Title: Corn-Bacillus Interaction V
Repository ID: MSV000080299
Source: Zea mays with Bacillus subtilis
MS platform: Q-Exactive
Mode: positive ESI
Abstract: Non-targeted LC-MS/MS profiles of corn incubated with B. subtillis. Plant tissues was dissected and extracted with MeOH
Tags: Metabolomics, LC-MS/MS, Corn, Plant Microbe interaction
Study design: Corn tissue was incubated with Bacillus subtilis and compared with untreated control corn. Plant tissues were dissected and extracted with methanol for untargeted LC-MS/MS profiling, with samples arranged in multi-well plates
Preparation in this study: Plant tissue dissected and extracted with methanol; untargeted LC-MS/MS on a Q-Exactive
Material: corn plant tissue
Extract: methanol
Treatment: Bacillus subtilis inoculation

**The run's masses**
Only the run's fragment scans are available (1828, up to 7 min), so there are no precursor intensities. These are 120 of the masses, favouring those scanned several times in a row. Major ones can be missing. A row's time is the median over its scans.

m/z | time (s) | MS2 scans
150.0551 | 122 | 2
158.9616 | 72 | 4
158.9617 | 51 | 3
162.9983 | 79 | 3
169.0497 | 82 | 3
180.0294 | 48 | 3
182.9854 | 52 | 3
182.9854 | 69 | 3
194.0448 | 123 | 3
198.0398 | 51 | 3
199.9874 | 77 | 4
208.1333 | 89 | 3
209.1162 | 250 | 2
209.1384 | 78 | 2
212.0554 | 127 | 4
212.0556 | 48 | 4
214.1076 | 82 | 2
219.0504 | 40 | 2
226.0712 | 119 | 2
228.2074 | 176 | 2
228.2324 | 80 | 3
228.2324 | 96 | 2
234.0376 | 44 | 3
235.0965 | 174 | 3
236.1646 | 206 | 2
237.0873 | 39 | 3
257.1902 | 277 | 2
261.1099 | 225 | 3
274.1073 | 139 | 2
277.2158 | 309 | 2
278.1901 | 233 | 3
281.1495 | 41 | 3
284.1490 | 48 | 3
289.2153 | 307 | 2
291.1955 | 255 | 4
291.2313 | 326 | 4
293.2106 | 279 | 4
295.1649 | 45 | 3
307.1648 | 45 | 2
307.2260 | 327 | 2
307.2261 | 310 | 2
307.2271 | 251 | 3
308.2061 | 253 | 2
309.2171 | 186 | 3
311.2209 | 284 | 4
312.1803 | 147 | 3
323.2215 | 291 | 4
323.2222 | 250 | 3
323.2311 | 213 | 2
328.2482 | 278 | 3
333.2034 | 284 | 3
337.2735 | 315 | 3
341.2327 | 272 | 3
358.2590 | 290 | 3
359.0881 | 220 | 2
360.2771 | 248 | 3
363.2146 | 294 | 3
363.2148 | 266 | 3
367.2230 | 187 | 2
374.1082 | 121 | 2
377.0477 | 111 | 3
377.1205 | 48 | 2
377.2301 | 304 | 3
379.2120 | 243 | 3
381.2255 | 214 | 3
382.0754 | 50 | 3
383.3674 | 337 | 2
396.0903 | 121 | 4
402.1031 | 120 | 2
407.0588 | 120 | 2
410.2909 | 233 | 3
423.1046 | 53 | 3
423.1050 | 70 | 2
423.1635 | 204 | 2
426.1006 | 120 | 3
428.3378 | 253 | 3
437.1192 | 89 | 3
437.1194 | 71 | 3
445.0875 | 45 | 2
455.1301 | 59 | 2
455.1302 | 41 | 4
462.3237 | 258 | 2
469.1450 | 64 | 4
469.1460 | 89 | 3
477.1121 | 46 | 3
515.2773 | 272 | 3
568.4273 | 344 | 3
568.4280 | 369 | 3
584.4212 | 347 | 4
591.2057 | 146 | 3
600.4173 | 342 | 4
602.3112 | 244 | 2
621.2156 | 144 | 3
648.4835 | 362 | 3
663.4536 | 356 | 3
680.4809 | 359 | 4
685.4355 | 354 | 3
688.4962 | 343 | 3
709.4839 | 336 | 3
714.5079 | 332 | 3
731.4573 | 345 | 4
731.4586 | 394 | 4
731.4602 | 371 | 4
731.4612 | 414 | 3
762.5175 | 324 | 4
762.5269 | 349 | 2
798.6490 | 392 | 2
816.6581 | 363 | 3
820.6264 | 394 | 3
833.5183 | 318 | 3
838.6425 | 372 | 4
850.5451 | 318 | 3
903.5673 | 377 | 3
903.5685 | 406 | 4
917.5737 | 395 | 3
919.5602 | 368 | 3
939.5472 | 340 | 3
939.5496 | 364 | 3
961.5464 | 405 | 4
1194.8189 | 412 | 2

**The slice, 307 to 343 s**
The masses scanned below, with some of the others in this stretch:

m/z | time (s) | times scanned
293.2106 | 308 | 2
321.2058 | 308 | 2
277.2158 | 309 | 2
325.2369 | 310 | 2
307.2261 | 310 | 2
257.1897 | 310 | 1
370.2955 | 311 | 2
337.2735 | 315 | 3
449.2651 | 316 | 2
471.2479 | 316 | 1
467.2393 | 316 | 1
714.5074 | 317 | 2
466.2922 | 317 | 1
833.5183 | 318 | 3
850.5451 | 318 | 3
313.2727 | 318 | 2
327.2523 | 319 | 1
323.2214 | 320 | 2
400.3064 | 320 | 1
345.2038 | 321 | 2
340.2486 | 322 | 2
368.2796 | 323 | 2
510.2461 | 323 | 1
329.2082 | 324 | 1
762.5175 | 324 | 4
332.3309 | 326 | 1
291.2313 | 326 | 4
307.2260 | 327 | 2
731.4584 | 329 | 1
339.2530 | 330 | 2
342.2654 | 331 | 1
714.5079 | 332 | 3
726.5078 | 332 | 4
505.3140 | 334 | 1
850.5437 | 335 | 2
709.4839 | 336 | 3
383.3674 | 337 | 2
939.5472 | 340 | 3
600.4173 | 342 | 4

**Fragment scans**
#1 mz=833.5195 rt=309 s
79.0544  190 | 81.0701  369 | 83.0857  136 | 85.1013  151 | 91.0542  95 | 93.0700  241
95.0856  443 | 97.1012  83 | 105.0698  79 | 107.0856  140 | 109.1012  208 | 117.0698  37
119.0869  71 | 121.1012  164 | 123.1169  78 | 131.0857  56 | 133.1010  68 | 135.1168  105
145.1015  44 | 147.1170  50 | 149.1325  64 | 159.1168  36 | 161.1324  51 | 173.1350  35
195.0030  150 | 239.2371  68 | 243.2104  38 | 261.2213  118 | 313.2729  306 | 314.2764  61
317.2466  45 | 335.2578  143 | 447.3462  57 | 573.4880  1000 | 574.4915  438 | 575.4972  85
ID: A weak lead: PI 34:3, C43H77O13P, [M+H]+.
Peak assignments:
79.0544 = C6H7+
81.0701 = C6H9+
83.0857 = C6H11+
85.1013 = C6H13+
91.0542 = C7H7+
93.0700 = C7H9+
95.0856 = C7H11+
97.1012 = C7H13+
105.0698 = C8H9+
107.0856 = C8H11+
109.1012 = C8H13+
121.1012 = C9H13+
123.1169 = C9H15+
131.0857 = C10H11+
133.1010 = C10H13+
135.1168 = C10H15+
145.1015 = C11H13+
147.1170 = C11H15+
149.1325 = C11H17+
161.1324 = C12H17+
239.2371 = C16H31O+
261.2213 = C18H29O+
313.2729 = C19H37O3+
317.2466 = C21H33O2+
335.2578 = C21H35O3+
447.3462 = C28H47O4+
573.4880 = C37H65O4+

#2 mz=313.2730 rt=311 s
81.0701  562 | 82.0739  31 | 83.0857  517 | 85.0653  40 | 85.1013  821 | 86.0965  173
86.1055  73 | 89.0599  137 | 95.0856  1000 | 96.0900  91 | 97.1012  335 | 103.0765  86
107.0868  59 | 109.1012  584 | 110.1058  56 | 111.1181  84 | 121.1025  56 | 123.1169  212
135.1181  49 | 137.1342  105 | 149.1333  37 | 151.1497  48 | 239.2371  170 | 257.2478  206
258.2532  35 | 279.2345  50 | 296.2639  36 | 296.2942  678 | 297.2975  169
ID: By mass alone: 123.1169 C9H15+, 109.1012 C8H13+, 97.1012 C7H13+, 95.0856 C7H11+, 89.0599 C4H9O2+, 86.0965 C5H12N+, 85.1013 C6H13+, 83.0857 C6H11+, 81.0701 C6H9+.

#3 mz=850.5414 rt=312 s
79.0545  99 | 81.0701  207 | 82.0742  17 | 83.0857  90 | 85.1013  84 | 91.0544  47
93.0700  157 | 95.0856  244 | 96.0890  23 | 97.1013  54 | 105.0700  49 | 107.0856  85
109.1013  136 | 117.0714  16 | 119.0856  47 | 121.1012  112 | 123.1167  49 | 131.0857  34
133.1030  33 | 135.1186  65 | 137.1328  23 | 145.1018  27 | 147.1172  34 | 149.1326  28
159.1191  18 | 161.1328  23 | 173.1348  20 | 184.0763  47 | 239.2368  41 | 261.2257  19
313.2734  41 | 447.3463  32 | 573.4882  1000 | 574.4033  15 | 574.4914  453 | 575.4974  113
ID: Elutes with scan 1, and the two masses fit one molecule, C43H77O13P, as [M+H]+ there and [M+NH4]+ here. [M+NH4]+ of PI 34:3, C43H77O13P (rule-based lipid annotation).
Peak assignments:
79.0545 = C6H7+
81.0701 = C6H9+
83.0857 = C6H11+
85.1013 = C6H13+
91.0544 = C7H7+
93.0700 = C7H9+
95.0856 = C7H11+
97.1013 = C7H13+
105.0700 = C8H9+
107.0856 = C8H11+
109.1013 = C8H13+
119.0856 = C9H11+
121.1012 = C9H13+
123.1167 = C9H15+
239.2368 = C16H31O+
313.2734 = C19H37O3+
573.4882 = C37H65O4+

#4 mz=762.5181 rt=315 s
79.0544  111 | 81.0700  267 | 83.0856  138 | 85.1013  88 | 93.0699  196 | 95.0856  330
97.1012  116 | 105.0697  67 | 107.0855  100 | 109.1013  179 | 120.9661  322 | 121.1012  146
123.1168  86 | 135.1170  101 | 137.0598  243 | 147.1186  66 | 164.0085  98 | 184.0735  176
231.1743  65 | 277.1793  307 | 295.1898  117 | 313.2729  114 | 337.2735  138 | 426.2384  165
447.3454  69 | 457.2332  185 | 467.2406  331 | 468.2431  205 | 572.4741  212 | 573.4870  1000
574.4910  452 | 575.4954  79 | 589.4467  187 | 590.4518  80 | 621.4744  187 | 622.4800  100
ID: By mass alone: 135.1170 C10H15+, 123.1168 C9H15+, 121.1012 C9H13+, 109.1013 C8H13+, 107.0855 C8H11+, 105.0697 C8H9+, 97.1012 C7H13+, 95.0856 C7H11+, 93.0699 C7H9+, 85.1013 C6H13+, 83.0856 C6H11+, 81.0700 C6H9+, 79.0544 C6H7+.

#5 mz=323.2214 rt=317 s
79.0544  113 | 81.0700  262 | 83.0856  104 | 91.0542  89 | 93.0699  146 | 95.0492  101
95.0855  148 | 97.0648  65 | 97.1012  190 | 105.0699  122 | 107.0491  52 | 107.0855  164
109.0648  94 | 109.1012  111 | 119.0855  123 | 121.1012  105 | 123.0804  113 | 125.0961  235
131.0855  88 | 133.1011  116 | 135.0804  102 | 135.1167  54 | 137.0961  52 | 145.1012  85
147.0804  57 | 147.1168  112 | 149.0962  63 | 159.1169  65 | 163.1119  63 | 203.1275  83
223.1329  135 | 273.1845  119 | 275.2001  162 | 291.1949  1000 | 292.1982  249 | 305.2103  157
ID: Composition C19H31O4+; not identified further.
Peak assignments:
79.0544 = C6H7+
81.0700 = C6H9+
83.0856 = C6H11+
91.0542 = C7H7+
93.0699 = C7H9+
95.0492 = C6H7O+
95.0855 = C7H11+
97.0648 = C6H9O+
97.1012 = C7H13+
105.0699 = C8H9+
107.0491 = C7H7O+
107.0855 = C8H11+
109.0648 = C7H9O+
109.1012 = C8H13+
119.0855 = C9H11+
121.1012 = C9H13+
123.0804 = C8H11O+
125.0961 = C8H13O+
131.0855 = C10H11+
133.1011 = C10H13+
135.0804 = C9H11O+
135.1167 = C10H15+
137.0961 = C9H13O+
145.1012 = C11H13+
147.0804 = C10H11O+
147.1168 = C11H15+
149.0962 = C10H13O+
159.1169 = C12H15+
163.1119 = C11H15O+
203.1275 = C10H19O4+
223.1329 = C13H19O3+
273.1845 = C18H25O2+
275.2001 = C18H27O2+
291.1949 = C18H27O3+
305.2103 = C19H29O3+

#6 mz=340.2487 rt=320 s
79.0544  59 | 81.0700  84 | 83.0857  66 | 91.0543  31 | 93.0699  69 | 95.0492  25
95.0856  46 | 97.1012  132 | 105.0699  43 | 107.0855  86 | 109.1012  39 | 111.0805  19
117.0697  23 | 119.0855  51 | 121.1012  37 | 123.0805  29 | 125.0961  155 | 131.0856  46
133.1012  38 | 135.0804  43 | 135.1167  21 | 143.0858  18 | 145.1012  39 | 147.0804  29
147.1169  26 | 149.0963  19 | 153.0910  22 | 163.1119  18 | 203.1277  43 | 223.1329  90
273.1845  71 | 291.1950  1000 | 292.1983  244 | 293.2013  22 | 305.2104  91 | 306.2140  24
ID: A weak lead: FA 18:4;O2 methyl ester, C19H30O4, [M+NH4]+.
Peak assignments:
79.0544 = C6H7+
81.0700 = C6H9+
83.0857 = C6H11+
93.0699 = C7H9+
95.0856 = C7H11+
97.1012 = C7H13+
105.0699 = C8H9+
107.0855 = C8H11+
119.0855 = C9H11+
125.0961 = C8H13O+
131.0856 = C10H11+
135.0804 = C9H11O+
203.1277 = C10H19O4+
223.1329 = C13H19O3+
273.1845 = C18H25O2+
291.1950 = C18H27O3+
305.2104 = C19H29O3+

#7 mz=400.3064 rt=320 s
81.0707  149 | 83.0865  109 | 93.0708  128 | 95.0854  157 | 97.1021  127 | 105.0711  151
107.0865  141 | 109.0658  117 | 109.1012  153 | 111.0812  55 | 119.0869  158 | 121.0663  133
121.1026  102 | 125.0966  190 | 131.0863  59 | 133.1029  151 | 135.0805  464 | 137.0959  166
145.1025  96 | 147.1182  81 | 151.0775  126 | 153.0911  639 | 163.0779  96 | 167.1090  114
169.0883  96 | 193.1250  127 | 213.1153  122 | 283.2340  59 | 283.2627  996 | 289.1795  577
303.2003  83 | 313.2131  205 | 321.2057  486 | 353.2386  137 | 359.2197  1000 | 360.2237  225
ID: Ion C22H42NO5+, likely [M+NH4]+ of C22H38O5; structure open.

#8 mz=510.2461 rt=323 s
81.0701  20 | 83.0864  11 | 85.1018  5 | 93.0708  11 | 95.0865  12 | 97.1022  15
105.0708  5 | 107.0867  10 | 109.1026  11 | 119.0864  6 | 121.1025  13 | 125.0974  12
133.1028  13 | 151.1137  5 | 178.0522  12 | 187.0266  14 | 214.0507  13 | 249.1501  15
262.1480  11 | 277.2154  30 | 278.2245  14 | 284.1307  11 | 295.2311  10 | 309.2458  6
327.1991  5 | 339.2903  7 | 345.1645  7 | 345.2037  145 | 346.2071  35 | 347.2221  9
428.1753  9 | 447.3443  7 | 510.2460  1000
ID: By mass alone: 95.0865 C7H11+, 93.0708 C7H9+, 83.0864 C6H11+, 81.0701 C6H9+.

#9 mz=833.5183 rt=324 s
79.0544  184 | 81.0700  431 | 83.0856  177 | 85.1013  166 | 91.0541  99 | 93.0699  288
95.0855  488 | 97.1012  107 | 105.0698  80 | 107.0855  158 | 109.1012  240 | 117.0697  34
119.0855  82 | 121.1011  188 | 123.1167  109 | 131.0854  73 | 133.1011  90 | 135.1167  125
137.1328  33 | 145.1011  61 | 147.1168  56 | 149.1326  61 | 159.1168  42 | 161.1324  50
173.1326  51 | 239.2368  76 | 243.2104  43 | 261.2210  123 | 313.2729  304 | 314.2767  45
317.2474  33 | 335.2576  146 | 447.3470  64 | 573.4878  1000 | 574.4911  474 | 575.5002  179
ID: Elutes with scan 3, and the two masses fit one molecule, C43H77O13P, as [M+NH4]+ there and [M+H]+ here. A weak lead: PI 34:3, C43H77O13P, [M+H]+.
Peak assignments:
79.0544 = C6H7+
81.0700 = C6H9+
83.0856 = C6H11+
85.1013 = C6H13+
91.0541 = C7H7+
93.0699 = C7H9+
95.0855 = C7H11+
97.1012 = C7H13+
105.0698 = C8H9+
107.0855 = C8H11+
109.1012 = C8H13+
119.0855 = C9H11+
121.1011 = C9H13+
123.1167 = C9H15+
131.0854 = C10H11+
133.1011 = C10H13+
135.1167 = C10H15+
145.1011 = C11H13+
147.1168 = C11H15+
149.1326 = C11H17+
159.1168 = C12H15+
161.1324 = C12H17+
173.1326 = C13H17+
239.2368 = C16H31O+
243.2104 = C18H27+
261.2210 = C18H29O+
313.2729 = C19H37O3+
335.2576 = C21H35O3+
447.3470 = C28H47O4+
573.4878 = C37H65O4+
575.5002 = C37H67O4+

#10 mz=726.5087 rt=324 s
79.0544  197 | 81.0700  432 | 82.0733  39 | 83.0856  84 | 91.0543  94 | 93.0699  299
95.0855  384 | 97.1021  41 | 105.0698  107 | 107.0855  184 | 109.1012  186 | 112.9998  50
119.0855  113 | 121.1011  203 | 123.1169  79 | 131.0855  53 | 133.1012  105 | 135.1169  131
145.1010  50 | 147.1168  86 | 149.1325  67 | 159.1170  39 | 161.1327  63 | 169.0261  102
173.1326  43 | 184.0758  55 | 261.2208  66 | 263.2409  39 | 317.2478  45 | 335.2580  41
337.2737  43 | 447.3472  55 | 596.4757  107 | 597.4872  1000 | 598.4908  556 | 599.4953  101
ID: [M+NH4]+ of C40H69O8P; a weak lead is CCC=CCC=CCC=CCCCCCCCC(=O)OC(COC(=O)CCCCCCCC=CCC=CCCCCC)COP(=O)(O)OC or something close to it. Class: Glycerophospholipids.
Peak assignments:
79.0544 = C6H7+
81.0700 = C6H9+
83.0856 = C6H11+
91.0543 = C7H7+
93.0699 = C7H9+
95.0855 = C7H11+
97.1021 = C7H13+
105.0698 = C8H9+
107.0855 = C8H11+
109.1012 = C8H13+
112.9998 = CH6O4P+
119.0855 = C9H11+
121.1011 = C9H13+
123.1169 = C9H15+
131.0855 = C10H11+
133.1012 = C10H13+
135.1169 = C10H15+
145.1010 = C11H13+
147.1168 = C11H15+
149.1325 = C11H17+
161.1327 = C12H17+
169.0261 = C4H10O5P+
173.1326 = C13H17+
184.0758 = C12H10NO+
261.2208 = C18H29O+
317.2478 = C21H33O2+
335.2580 = C21H35O3+
337.2737 = C21H37O3+
447.3472 = C28H47O4+

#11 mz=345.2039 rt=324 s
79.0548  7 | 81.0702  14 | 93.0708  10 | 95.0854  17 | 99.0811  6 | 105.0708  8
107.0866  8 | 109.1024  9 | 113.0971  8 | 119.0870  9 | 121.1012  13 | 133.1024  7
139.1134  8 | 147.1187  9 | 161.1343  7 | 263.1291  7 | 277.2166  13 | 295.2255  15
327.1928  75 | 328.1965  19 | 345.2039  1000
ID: Comes out with scan 6, and together they fit one molecule, C19H30O4, as [M+NH4]+ there and [M+Na]+ here. The ion is then C19H30NaO4+.
Peak assignments:
79.0548 = C6H7+
81.0702 = C6H9+
93.0708 = C7H9+
95.0854 = C7H11+
99.0811 = C6H11O+
105.0708 = C8H9+
107.0866 = C8H11+
121.1012 = C9H13+
277.2166 = C18H29O2+
327.1928 = C19H28NaO3+
345.2039 = precursor

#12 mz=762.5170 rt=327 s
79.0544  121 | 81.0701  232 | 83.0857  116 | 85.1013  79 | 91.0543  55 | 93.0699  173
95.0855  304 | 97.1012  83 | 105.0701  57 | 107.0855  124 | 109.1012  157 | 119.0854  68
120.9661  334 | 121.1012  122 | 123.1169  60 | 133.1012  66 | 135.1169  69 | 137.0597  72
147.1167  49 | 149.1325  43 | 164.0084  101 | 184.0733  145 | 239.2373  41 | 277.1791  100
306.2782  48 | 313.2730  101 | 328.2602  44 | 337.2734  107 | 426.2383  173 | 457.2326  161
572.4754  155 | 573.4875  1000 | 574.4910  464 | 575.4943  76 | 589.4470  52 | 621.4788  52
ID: By mass alone: 135.1169 C10H15+, 133.1012 C10H13+, 123.1169 C9H15+, 121.1012 C9H13+, 119.0854 C9H11+, 109.1012 C8H13+, 107.0855 C8H11+, 105.0701 C8H9+, 97.1012 C7H13+, 95.0855 C7H11+, 93.0699 C7H9+, 91.0543 C7H7+, 85.1013 C6H13+, 83.0857 C6H11+, 81.0701 C6H9+, 79.0544 C6H7+.

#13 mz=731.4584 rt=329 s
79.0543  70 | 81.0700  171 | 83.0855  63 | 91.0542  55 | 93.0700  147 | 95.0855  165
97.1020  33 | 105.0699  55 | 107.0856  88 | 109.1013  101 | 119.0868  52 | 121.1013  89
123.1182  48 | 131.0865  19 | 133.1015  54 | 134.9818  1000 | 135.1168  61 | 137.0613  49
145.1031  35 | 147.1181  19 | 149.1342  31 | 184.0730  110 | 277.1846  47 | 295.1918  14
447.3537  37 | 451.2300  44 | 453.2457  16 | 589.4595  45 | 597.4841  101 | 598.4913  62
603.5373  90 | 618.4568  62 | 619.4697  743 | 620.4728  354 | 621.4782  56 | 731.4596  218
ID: By mass alone: 135.1168 C10H15+, 133.1015 C10H13+, 121.1013 C9H13+, 109.1013 C8H13+, 107.0856 C8H11+, 105.0699 C8H9+, 95.0855 C7H11+, 93.0700 C7H9+, 91.0542 C7H7+, 83.0855 C6H11+, 81.0700 C6H9+, 79.0543 C6H7+.

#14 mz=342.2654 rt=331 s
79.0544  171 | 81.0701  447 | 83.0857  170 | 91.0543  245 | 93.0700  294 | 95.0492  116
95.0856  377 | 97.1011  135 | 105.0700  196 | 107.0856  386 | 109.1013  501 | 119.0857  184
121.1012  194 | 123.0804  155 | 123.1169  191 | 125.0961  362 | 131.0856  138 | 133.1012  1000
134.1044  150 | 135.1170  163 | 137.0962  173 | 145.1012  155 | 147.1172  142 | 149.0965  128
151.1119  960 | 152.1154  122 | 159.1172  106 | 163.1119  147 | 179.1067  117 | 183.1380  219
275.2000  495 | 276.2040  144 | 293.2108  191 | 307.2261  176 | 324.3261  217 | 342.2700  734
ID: By mass alone: 135.1170 C10H15+, 133.1012 C10H13+, 131.0856 C10H11+, 123.1169 C9H15+, 121.1012 C9H13+, 119.0857 C9H11+, 109.1013 C8H13+, 107.0856 C8H11+, 105.0700 C8H9+, 97.1011 C7H13+, 95.0856 C7H11+, 93.0700 C7H9+, 91.0543 C7H7+, 83.0857 C6H11+, 81.0701 C6H9+, 79.0544 C6H7+. Formula candidates: C19H36NO4+ 0.47. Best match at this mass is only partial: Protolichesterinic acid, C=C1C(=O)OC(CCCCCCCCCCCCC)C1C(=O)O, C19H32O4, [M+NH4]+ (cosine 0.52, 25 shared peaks). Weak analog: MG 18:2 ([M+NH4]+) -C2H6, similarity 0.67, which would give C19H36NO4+.

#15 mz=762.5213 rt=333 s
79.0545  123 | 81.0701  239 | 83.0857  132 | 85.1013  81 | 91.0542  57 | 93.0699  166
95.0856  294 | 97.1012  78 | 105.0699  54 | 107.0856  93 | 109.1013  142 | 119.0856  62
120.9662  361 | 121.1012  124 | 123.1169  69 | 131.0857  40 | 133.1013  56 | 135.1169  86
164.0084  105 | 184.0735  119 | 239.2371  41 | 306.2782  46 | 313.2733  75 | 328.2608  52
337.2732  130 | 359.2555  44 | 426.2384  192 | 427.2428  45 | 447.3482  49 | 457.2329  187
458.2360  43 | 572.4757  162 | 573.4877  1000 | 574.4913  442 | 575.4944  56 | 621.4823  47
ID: Tentative composition C38H78NNaO10P+. Another ion of the same compound would help confirm this.
Peak assignments:
79.0545 = C6H7+
81.0701 = C6H9+
83.0857 = C6H11+
85.1013 = C6H13+
91.0542 = C7H7+
93.0699 = C7H9+
95.0856 = C7H11+
97.1012 = C7H13+
105.0699 = C8H9+
107.0856 = C8H11+
109.1013 = C8H13+
119.0856 = C9H11+
121.1012 = C9H13+
123.1169 = C9H15+
131.0857 = C10H11+
133.1013 = C10H13+
135.1169 = C10H15+
164.0084 = C2H8NNaO4P+
239.2371 = C16H31O+
313.2733 = C19H37O3+
572.4757 = C31H68NNaO4P+

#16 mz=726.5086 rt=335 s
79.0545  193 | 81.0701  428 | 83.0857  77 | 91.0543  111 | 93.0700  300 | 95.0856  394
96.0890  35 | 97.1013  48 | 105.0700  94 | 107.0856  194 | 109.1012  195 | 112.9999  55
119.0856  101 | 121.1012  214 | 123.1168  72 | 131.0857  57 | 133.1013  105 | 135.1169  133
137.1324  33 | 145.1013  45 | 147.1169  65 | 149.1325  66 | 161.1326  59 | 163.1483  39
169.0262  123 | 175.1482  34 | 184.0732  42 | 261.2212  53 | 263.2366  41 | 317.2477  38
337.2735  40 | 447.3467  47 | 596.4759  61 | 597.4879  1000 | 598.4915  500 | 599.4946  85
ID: [M+NH4]+ of C40H69O8P; a weak lead is CCC=CCC=CCC=CCCCCCCCC(=O)OC(COC(=O)CCCCCCCC=CCC=CCCCCC)COP(=O)(O)OC or something close to it. Class: Glycerophospholipids.
Peak assignments:
79.0545 = C6H7+
81.0701 = C6H9+
83.0857 = C6H11+
91.0543 = C7H7+
93.0700 = C7H9+
95.0856 = C7H11+
97.1013 = C7H13+
105.0700 = C8H9+
107.0856 = C8H11+
109.1012 = C8H13+
112.9999 = CH6O4P+
119.0856 = C9H11+
121.1012 = C9H13+
123.1168 = C9H15+
131.0857 = C10H11+
133.1013 = C10H13+
135.1169 = C10H15+
145.1013 = C11H13+
147.1169 = C11H15+
149.1325 = C11H17+
161.1326 = C12H17+
169.0262 = C4H10O5P+
184.0732 = C5H15NO4P+
261.2212 = C18H29O+
263.2366 = C18H31O+
337.2735 = C21H37O3+
447.3467 = C28H47O4+

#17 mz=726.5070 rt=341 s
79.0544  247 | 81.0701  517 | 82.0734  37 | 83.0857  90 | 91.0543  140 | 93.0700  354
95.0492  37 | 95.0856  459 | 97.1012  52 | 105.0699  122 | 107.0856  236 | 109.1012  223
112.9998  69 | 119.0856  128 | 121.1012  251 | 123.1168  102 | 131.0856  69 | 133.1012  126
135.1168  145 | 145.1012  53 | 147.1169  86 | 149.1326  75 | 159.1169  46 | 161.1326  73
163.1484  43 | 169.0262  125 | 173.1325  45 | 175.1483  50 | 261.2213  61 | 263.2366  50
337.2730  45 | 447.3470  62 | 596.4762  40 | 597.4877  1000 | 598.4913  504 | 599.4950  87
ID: [M+NH4]+ of C40H69O8P; a weak lead is CCC=CCC=CCC=CCCCCCCCC(=O)OC(COC(=O)CCCCCCCC=CCC=CCCCCC)COP(=O)(O)OC or something close to it. Class: Glycerophospholipids.
Peak assignments:
79.0544 = C6H7+
81.0701 = C6H9+
83.0857 = C6H11+
91.0543 = C7H7+
93.0700 = C7H9+
95.0856 = C7H11+
97.1012 = C7H13+
105.0699 = C8H9+
107.0856 = C8H11+
109.1012 = C8H13+
112.9998 = CH6O4P+
119.0856 = C9H11+
121.1012 = C9H13+
123.1168 = C9H15+
131.0856 = C10H11+
133.1012 = C10H13+
135.1168 = C10H15+
145.1012 = C11H13+
147.1169 = C11H15+
149.1326 = C11H17+
159.1169 = C12H15+
161.1326 = C12H17+
163.1484 = C12H19+
169.0262 = C4H10O5P+
173.1325 = C13H17+
175.1483 = C13H19+
261.2213 = C18H29O+
263.2366 = C18H31O+
337.2730 = C21H37O3+
447.3470 = C28H47O4+

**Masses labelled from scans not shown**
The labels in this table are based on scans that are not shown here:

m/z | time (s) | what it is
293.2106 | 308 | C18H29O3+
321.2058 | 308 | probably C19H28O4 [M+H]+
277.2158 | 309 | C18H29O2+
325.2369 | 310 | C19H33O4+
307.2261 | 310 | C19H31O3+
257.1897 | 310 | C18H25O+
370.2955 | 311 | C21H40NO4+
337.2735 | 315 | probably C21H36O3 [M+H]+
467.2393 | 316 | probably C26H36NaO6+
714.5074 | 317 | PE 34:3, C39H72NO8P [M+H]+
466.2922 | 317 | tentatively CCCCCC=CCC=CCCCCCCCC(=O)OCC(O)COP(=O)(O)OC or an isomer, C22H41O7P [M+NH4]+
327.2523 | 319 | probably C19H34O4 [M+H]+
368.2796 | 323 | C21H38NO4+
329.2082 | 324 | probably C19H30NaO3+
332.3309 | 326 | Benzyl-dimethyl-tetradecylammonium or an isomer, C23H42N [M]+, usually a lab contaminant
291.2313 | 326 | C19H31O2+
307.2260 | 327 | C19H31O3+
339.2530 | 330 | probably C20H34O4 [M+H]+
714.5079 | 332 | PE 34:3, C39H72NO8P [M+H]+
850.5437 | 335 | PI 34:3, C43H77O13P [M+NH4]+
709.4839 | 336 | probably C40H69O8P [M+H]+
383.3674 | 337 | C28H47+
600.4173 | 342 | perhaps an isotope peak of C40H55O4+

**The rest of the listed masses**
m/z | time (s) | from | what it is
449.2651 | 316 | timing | probably [M+H]+ of the molecule that gives 466.2922 (tentatively CCCCCC=CCC=CCCCCCCCC(=O)OCC(O)COP(=O)(O)OC or an isomer)
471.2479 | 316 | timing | probably [M+Na]+ of the molecule that gives 466.2922 (tentatively CCCCCC=CCC=CCCCCCCCC(=O)OCC(O)COP(=O)(O)OC or an isomer)
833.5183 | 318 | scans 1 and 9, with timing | probably [M+H]+ of the molecule that gives 850.5451 (PI 34:3)
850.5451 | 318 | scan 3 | PI 34:3, C43H77O13P [M+NH4]+
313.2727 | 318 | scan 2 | unknown
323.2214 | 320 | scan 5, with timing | probably [M+H]+ of the molecule that gives 340.2486 (tentatively FA 18:4;O2 methyl ester)
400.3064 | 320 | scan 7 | probably C22H38O5 [M+NH4]+
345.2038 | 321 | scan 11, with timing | probably [M+Na]+ of the molecule that gives 340.2486 (tentatively FA 18:4;O2 methyl ester)
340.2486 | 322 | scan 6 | tentatively FA 18:4;O2 methyl ester, C19H30O4 [M+NH4]+
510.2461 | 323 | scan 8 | unknown
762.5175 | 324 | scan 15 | tentatively C38H78NNaO10P+
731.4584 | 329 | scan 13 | unknown
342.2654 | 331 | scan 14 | unknown
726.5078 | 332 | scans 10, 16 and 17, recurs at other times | tentatively CCC=CCC=CCC=CCCCCCCCC(=O)OC(COC(=O)CCCCCCCC=CCC=CCCCCC)COP(=O)(O)OC or an isomer, C40H69O8P [M+NH4]+ (perhaps background, or a peak's tail)
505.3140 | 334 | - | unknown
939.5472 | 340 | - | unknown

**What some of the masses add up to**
- At 317 s, 3 masses probably come from one molecule, tentatively CCCCCC=CCC=CCCCCCCCC(=O)OCC(O)COP(=O)(O)OC or an isomer (C22H41O7P): 466.2922 [M+NH4]+, 449.2651 [M+H]+ and 471.2479 [M+Na]+.
- At 318 s, 2 masses probably come from one molecule, PI 34:3 (C43H77O13P): 850.5451 [M+NH4]+ and 833.5183 [M+H]+.
- At 322 s, 3 masses probably come from one molecule, tentatively FA 18:4;O2 methyl ester (C19H30O4): 340.2486 [M+NH4]+, 323.2214 [M+H]+ and 345.2038 [M+Na]+.